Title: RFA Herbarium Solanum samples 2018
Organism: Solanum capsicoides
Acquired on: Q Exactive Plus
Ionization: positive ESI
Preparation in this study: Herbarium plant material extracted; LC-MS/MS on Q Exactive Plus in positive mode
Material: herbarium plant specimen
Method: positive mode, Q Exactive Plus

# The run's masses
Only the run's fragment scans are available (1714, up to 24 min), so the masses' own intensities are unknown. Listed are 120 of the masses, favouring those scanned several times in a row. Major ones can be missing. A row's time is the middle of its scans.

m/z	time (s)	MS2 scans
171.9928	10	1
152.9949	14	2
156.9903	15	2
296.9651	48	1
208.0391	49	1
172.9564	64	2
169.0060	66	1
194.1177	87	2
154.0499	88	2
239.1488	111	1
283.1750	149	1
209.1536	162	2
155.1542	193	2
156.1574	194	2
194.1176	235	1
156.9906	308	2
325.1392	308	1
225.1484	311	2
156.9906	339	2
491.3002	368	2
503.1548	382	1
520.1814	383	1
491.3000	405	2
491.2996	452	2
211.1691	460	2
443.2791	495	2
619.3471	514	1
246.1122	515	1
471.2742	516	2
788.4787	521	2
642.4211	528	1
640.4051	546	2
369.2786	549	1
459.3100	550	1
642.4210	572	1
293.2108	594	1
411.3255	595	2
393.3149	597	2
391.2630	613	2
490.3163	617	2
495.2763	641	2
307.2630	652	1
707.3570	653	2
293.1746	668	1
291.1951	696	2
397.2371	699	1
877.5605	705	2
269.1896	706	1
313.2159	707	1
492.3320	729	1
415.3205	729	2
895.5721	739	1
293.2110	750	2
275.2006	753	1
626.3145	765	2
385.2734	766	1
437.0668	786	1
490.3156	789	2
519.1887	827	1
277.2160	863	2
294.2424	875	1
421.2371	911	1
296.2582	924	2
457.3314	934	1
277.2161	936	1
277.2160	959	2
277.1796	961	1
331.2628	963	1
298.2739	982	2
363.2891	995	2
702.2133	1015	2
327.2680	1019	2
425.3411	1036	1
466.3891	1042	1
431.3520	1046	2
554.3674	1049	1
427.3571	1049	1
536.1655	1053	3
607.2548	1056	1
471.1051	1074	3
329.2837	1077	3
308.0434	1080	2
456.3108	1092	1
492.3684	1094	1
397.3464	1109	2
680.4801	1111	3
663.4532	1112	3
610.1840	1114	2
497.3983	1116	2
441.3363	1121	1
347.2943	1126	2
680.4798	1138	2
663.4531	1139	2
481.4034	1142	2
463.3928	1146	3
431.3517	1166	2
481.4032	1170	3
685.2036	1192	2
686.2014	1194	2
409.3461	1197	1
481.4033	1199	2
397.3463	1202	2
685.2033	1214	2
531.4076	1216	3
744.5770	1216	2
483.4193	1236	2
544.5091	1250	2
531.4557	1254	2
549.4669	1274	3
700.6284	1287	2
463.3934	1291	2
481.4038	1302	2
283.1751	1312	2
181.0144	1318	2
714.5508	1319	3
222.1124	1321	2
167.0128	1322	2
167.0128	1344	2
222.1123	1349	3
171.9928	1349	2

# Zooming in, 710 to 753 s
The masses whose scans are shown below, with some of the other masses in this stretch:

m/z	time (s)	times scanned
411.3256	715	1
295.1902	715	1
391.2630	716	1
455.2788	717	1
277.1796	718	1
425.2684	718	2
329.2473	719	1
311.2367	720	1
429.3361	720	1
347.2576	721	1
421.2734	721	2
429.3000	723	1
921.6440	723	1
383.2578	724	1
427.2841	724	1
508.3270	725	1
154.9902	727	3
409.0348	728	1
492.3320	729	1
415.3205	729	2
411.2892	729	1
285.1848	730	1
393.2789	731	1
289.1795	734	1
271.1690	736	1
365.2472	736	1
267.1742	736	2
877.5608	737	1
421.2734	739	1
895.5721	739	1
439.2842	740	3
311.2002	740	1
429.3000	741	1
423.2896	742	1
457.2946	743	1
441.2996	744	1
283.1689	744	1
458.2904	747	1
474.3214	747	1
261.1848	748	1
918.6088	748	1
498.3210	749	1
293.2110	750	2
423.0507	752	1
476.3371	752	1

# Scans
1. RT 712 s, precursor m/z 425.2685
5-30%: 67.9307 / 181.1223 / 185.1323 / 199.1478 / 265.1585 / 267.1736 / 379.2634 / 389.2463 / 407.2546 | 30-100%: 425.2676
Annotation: Ion formula C27H37O4+; adduct and structure open. Confidence 1.00. Likely class: Steroids and steroid derivatives.

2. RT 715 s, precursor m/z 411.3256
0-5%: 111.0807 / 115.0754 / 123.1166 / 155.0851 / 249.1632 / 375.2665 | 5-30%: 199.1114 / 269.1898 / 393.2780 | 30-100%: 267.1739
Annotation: Assigned ions: 269.1898 C19H25O+, 267.1739 C19H23O+, 199.1114 C14H15O+, 155.0851 C12H11+. Ion formula C28H43O2+; adduct and structure open. Confidence 0.90.
Chance of each structure:
  Cc1c2c(cc3c1C(O)CC1(C)C3CCC1C(C)C=CC(C)C(C)C)CCC(O)C2 as [M+H]+ 7%
  ergosta-8,22-diene-3beta,5alpha,6beta,7alpha-tetrol, CC(C)C(C)C=CC(C)C1CCC2C3=C(CCC21C)C1(C)CCC(O)CC1(O)C(O)C3O as [M+H-2H2O]+ 5%
  other 88%

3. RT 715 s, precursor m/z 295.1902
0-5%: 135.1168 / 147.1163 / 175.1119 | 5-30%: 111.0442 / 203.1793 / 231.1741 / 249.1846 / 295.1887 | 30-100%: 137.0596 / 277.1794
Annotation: Fragment formulas: 277.1794 C17H25O3+, 249.1846 C16H25O2+, 231.1741 C16H23O+, 203.1793 C15H23+, 137.0596 C8H9O2+, 111.0442 C6H7O2+. Ion C17H27O4+, likely [M+H]+ of C17H26O4; structure open. Confidence 0.84.

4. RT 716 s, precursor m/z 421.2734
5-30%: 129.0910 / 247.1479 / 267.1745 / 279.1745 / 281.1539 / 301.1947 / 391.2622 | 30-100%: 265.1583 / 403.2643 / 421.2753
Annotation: Ion formula C28H37O3+; adduct and structure open. Confidence 0.99.

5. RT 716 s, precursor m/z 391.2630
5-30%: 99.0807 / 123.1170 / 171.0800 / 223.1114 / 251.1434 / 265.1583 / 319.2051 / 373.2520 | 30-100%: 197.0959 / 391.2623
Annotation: Best ion formula, uncertain: C27H35O2+. Confidence 0.76.

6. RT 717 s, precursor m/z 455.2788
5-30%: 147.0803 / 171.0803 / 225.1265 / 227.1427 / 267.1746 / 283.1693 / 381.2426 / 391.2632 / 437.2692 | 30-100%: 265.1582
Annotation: Ion formula C28H39O5+; adduct and structure open. Confidence 0.95. Likely class: Steroids and steroid derivatives.

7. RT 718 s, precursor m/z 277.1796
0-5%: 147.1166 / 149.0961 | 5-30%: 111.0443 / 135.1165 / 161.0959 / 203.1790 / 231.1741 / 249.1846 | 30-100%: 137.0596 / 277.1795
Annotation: Elutes with scan 3, and together they fit one molecule, C17H26O4, as [M+H]+ there and [M+H-H2O]+ here. So this ion is probably C17H25O3+.

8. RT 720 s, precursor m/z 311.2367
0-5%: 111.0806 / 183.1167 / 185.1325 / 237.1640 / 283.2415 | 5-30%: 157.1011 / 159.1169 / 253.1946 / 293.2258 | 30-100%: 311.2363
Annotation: Ion formula C22H31O+; adduct and structure open. Confidence 0.99. Likely class: Steroids and steroid derivatives.

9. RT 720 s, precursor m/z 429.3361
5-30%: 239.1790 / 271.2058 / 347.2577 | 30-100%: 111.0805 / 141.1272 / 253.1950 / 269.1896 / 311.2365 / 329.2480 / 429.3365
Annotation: Ion formula C28H45O3+; adduct and structure open. Confidence 1.00. Likely class: Steroids and steroid derivatives.

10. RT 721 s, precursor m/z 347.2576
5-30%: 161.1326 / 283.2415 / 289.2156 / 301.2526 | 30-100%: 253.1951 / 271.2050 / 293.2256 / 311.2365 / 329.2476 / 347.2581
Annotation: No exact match. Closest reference: 5,9-dimethyltetracyclo[11.2.1.0,.0,]hexadecane-5,14-dicarboxylic acid, CC1(C(=O)O)CCCC2(C)C3CCC4CC3(CCC12)CC4C(=O)O ([M+H-H2O]+ 317.2111), shifted by +30.0470 (+C2H6). That gives C22H35O3+. Treat the relationship as a lead only.

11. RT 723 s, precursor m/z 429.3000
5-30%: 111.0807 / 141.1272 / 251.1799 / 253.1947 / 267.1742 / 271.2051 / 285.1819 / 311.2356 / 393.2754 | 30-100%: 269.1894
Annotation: Assigned ions: 269.1894 C19H25O+, 267.1742 C19H23O+, 141.1272 C9H17O+. Ion formula C27H41O4+; adduct and structure open. Confidence 1.00.

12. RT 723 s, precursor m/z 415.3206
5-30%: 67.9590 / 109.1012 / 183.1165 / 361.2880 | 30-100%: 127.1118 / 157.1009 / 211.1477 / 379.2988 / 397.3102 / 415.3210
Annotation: Ion formula C27H43O3+; adduct and structure open. Confidence 1.00.

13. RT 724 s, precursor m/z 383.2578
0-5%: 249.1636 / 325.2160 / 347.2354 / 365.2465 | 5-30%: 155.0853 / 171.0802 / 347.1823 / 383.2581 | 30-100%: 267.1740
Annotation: Ion formula C25H35O3+; adduct and structure open. Confidence 0.99.

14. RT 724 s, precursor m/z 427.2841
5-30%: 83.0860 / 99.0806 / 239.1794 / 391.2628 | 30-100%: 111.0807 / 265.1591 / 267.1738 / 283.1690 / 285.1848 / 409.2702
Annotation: Ion formula C27H39O4+; adduct and structure open. Confidence 0.99. Likely class: Steroids and steroid derivatives.

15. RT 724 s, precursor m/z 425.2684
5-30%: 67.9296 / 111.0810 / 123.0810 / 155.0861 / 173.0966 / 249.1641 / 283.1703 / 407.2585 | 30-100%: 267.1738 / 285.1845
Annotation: Ion formula C27H37O4+; adduct and structure open. Confidence 0.99. Likely class: Steroids and steroid derivatives.
Chance of each structure for C27H36O4 [M+H]+:
  CC1=CCC(C(C)C2CCC3C4CC5OC56CC=CC(=O)C6(C)C4CCC23C)OC1=O (in silico) 13%
  CC1=C(C)C(=O)OC(C(O)C2CCC3C4CC=C5CC=CC(=O)C5(C)C4CCC23C)C1 6%
  C=C1C=CC2(OC1)OC1CC3C4CC=C5CC(O)CC(=O)C5(C)C4CCC3(C)C1C2C (in silico) 5%
  other 76%

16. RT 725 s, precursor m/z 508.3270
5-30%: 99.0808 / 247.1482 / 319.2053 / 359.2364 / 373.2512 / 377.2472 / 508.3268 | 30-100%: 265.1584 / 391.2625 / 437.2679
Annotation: Ion C28H46NO7+, likely [M+NH4]+ of C28H42O7; structure open. Confidence 0.97.

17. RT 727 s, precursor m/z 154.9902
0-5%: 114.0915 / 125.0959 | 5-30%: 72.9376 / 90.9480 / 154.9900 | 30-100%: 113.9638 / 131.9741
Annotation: Likely inorganic or metal-containing ion. Confidence 0.80.

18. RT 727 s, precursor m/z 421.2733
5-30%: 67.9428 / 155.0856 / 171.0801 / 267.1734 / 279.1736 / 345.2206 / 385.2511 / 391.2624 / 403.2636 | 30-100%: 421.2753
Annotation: Fragments: 403.2636 C28H35O2+, 391.2624 C27H35O2+, 267.1734 C19H23O+, 171.0801 C12H11O+. Ion formula C28H37O3+; adduct and structure open. Confidence 1.00. Likely class: Steroids and steroid derivatives.

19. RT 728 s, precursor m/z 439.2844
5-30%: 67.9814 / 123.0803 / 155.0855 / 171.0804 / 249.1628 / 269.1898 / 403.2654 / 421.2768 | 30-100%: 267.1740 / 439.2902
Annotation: Assigned ions: 267.1740 C19H23O+, 171.0804 C12H11O+, 155.0855 C12H11+, 123.0803 C8H11O+. Ion formula C28H39O4+; adduct and structure open. Confidence 1.00. Likely class: Steroids and steroid derivatives.

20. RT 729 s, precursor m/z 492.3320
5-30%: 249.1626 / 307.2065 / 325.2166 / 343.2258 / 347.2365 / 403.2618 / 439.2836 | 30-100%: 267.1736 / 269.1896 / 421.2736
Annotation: Ion formula C28H46NO6+; adduct and structure open. Confidence 0.99. Likely class: Steroids and steroid derivatives.

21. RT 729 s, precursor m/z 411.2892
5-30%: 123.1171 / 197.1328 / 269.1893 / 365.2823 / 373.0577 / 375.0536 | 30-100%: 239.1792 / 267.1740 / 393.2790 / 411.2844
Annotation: Ion formula C27H39O3+; adduct and structure open. Confidence 1.00. Likely class: Steroids and steroid derivatives.

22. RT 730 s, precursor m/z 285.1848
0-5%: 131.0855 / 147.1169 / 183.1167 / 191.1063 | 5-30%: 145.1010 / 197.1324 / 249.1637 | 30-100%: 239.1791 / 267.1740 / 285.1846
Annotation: Ion formula C19H25O2+; adduct and structure open. Confidence 1.00.

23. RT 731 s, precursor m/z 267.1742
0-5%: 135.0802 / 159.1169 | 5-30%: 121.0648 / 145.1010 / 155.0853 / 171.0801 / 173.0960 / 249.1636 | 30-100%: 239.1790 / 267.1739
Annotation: Ion formula C19H23O+; adduct and structure open. Confidence 1.00. Likely class: Steroids and steroid derivatives.

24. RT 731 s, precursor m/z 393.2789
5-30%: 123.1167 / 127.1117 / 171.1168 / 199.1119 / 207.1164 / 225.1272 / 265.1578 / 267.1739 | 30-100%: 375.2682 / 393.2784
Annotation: Ion formula C27H37O2+; adduct and structure open. Confidence 0.99.

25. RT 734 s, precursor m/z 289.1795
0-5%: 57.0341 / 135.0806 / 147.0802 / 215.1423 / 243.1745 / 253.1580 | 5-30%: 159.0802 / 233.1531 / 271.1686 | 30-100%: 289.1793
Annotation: Fragments: 271.1686 C18H23O2+, 233.1531 C15H21O2+, 159.0802 C11H11O+. Ion formula C18H25O3+; adduct and structure open. Confidence 1.00.

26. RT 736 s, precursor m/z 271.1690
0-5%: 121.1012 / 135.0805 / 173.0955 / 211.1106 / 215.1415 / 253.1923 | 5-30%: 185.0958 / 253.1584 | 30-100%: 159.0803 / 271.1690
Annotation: Ion formula C18H23O2+; adduct and structure open. Confidence 1.00.

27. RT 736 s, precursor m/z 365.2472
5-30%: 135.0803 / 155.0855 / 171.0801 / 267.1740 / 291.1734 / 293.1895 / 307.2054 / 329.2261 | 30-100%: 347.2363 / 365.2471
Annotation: Ion formula C25H33O2+; adduct and structure open. Confidence 1.00.

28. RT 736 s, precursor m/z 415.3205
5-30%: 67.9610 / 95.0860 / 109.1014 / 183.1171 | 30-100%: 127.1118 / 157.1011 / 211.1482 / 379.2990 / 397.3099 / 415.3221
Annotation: Ion formula C27H43O3+; adduct and structure open. Confidence 1.00.

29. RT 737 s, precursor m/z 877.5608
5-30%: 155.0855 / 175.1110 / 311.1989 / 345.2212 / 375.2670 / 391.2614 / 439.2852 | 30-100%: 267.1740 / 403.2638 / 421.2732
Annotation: Fragment formulas: 439.2852 C28H39O4+, 421.2732 C28H37O3+, 403.2638 C28H35O2+, 267.1740 C19H23O+. Best ion formula, uncertain: C56H77O8+. Confidence 0.51.

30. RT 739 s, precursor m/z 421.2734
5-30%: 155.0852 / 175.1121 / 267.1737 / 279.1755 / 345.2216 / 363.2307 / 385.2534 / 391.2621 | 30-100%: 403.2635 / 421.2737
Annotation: Ion formula C28H37O3+; adduct and structure open. Confidence 1.00. Likely class: Steroids and steroid derivatives.

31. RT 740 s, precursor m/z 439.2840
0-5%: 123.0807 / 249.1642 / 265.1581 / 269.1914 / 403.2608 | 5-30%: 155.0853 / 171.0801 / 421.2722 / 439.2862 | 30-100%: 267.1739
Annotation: Assigned product ions: 267.1739 C19H23O+, 155.0853 C12H11+. Ion formula C28H39O4+; adduct and structure open. Confidence 1.00. Likely class: Steroids and steroid derivatives.

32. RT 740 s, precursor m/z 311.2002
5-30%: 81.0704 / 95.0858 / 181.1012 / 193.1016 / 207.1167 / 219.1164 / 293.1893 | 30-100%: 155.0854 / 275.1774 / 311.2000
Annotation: Losses from the precursor: H2O to 293.1893. Ion formula C21H27O2+; adduct and structure open. Confidence 0.99.

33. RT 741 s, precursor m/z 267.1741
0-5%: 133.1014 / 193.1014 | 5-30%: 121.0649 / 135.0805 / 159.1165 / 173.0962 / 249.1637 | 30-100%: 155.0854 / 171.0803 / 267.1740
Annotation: Ion formula C19H23O+; adduct and structure open. Confidence 1.00. Likely class: Steroids and steroid derivatives.

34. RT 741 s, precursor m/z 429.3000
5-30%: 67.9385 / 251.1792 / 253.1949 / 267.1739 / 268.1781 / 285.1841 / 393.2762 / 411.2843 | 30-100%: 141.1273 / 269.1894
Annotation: Fragments: 269.1894 C19H25O+, 267.1739 C19H23O+, 251.1792 C19H23+, 141.1273 C9H17O+. Ion formula C27H41O4+; adduct and structure open. Confidence 1.00.

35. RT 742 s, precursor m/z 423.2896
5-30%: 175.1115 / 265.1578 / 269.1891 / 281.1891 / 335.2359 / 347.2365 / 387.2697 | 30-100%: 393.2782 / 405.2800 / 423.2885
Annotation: Ion formula C28H39O3+; adduct and structure open. Confidence 0.90.

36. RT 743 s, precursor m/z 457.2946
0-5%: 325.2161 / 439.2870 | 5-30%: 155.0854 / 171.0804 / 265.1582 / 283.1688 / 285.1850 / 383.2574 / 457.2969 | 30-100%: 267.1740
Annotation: Assigned ions: 267.1740 C19H23O+, 265.1582 C19H21O+. Ion formula C28H41O5+; adduct and structure open. Confidence 1.00. Likely class: Steroids and steroid derivatives.

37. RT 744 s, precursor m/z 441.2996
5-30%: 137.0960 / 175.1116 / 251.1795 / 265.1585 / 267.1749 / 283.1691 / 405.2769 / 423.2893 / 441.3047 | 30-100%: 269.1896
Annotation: Ion formula C28H41O4+; adduct and structure open. Confidence 1.00. Likely class: Steroids and steroid derivatives.

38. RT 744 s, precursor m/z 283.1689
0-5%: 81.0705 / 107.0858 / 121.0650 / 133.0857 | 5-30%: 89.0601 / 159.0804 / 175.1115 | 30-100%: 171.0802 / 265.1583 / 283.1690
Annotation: Ion formula C19H23O2+; adduct and structure open. Confidence 1.00.

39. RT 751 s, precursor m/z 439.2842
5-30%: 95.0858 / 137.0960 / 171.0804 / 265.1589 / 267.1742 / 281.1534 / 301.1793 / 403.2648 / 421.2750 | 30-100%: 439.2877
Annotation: Losses from the precursor: H2O to 421.2750. By mass alone: 137.0960 C9H13O+, 95.0858 C7H11+. Formula: undetermined. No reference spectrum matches.

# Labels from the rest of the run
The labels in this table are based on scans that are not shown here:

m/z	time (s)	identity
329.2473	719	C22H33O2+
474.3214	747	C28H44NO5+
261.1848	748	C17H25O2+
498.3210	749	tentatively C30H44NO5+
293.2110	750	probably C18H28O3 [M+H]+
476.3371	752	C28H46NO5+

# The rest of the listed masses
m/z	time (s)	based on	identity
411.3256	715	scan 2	C28H43O2+
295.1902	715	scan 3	probably C17H26O4 [M+H]+
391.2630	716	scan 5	tentatively C27H35O2+
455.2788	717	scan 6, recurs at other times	C28H39O5+ (perhaps background, or a peak's tail)
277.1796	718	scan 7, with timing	probably [M+H-H2O]+ of the molecule that gives 295.1902 (C17H26O4)
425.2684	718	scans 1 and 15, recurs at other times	C27H37O4+ (perhaps background, or a peak's tail)
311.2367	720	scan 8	C22H31O+
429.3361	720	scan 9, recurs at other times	C28H45O3+ (perhaps background, or a peak's tail)
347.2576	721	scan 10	C22H35O3+
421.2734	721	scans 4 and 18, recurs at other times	C28H37O3+ (perhaps background, or a peak's tail)
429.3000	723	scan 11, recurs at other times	C27H41O4+ (perhaps background, or a peak's tail)
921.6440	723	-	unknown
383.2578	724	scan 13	C25H35O3+
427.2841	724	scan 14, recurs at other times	C27H39O4+ (perhaps background, or a peak's tail)
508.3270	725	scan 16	probably C28H42O7 [M+NH4]+
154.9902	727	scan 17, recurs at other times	probably an inorganic or metal-containing ion (perhaps background, or a peak's tail)
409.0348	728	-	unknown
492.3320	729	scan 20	C28H46NO6+
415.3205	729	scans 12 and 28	C27H43O3+
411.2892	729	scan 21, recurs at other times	C27H39O3+ (perhaps background, or a peak's tail)
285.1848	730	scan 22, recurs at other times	C19H25O2+ (perhaps background, or a peak's tail)
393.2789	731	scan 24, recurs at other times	C27H37O2+ (perhaps background, or a peak's tail)
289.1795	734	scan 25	C18H25O3+
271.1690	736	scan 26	C18H23O2+
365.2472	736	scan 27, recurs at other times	C25H33O2+ (perhaps background, or a peak's tail)
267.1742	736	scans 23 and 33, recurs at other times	C19H23O+ (perhaps background, or a peak's tail)
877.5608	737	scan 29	tentatively C56H77O8+
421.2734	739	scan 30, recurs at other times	C28H37O3+ (perhaps background, or a peak's tail)
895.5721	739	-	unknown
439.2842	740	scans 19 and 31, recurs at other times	C28H39O4+ (perhaps background, or a peak's tail)
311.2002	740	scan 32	C21H27O2+
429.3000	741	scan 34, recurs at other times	C27H41O4+ (perhaps background, or a peak's tail)
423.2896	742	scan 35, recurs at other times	C28H39O3+ (perhaps background, or a peak's tail)
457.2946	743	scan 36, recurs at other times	C28H41O5+ (perhaps background, or a peak's tail)
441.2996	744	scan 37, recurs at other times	C28H41O4+ (perhaps background, or a peak's tail)
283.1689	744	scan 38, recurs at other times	C19H23O2+ (perhaps background, or a peak's tail)
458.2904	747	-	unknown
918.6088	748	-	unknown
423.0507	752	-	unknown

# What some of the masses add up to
- At 715 s, 2 masses probably come from one molecule, C17H26O4: 295.1902 [M+H]+ and 277.1796 [M+H-H2O]+.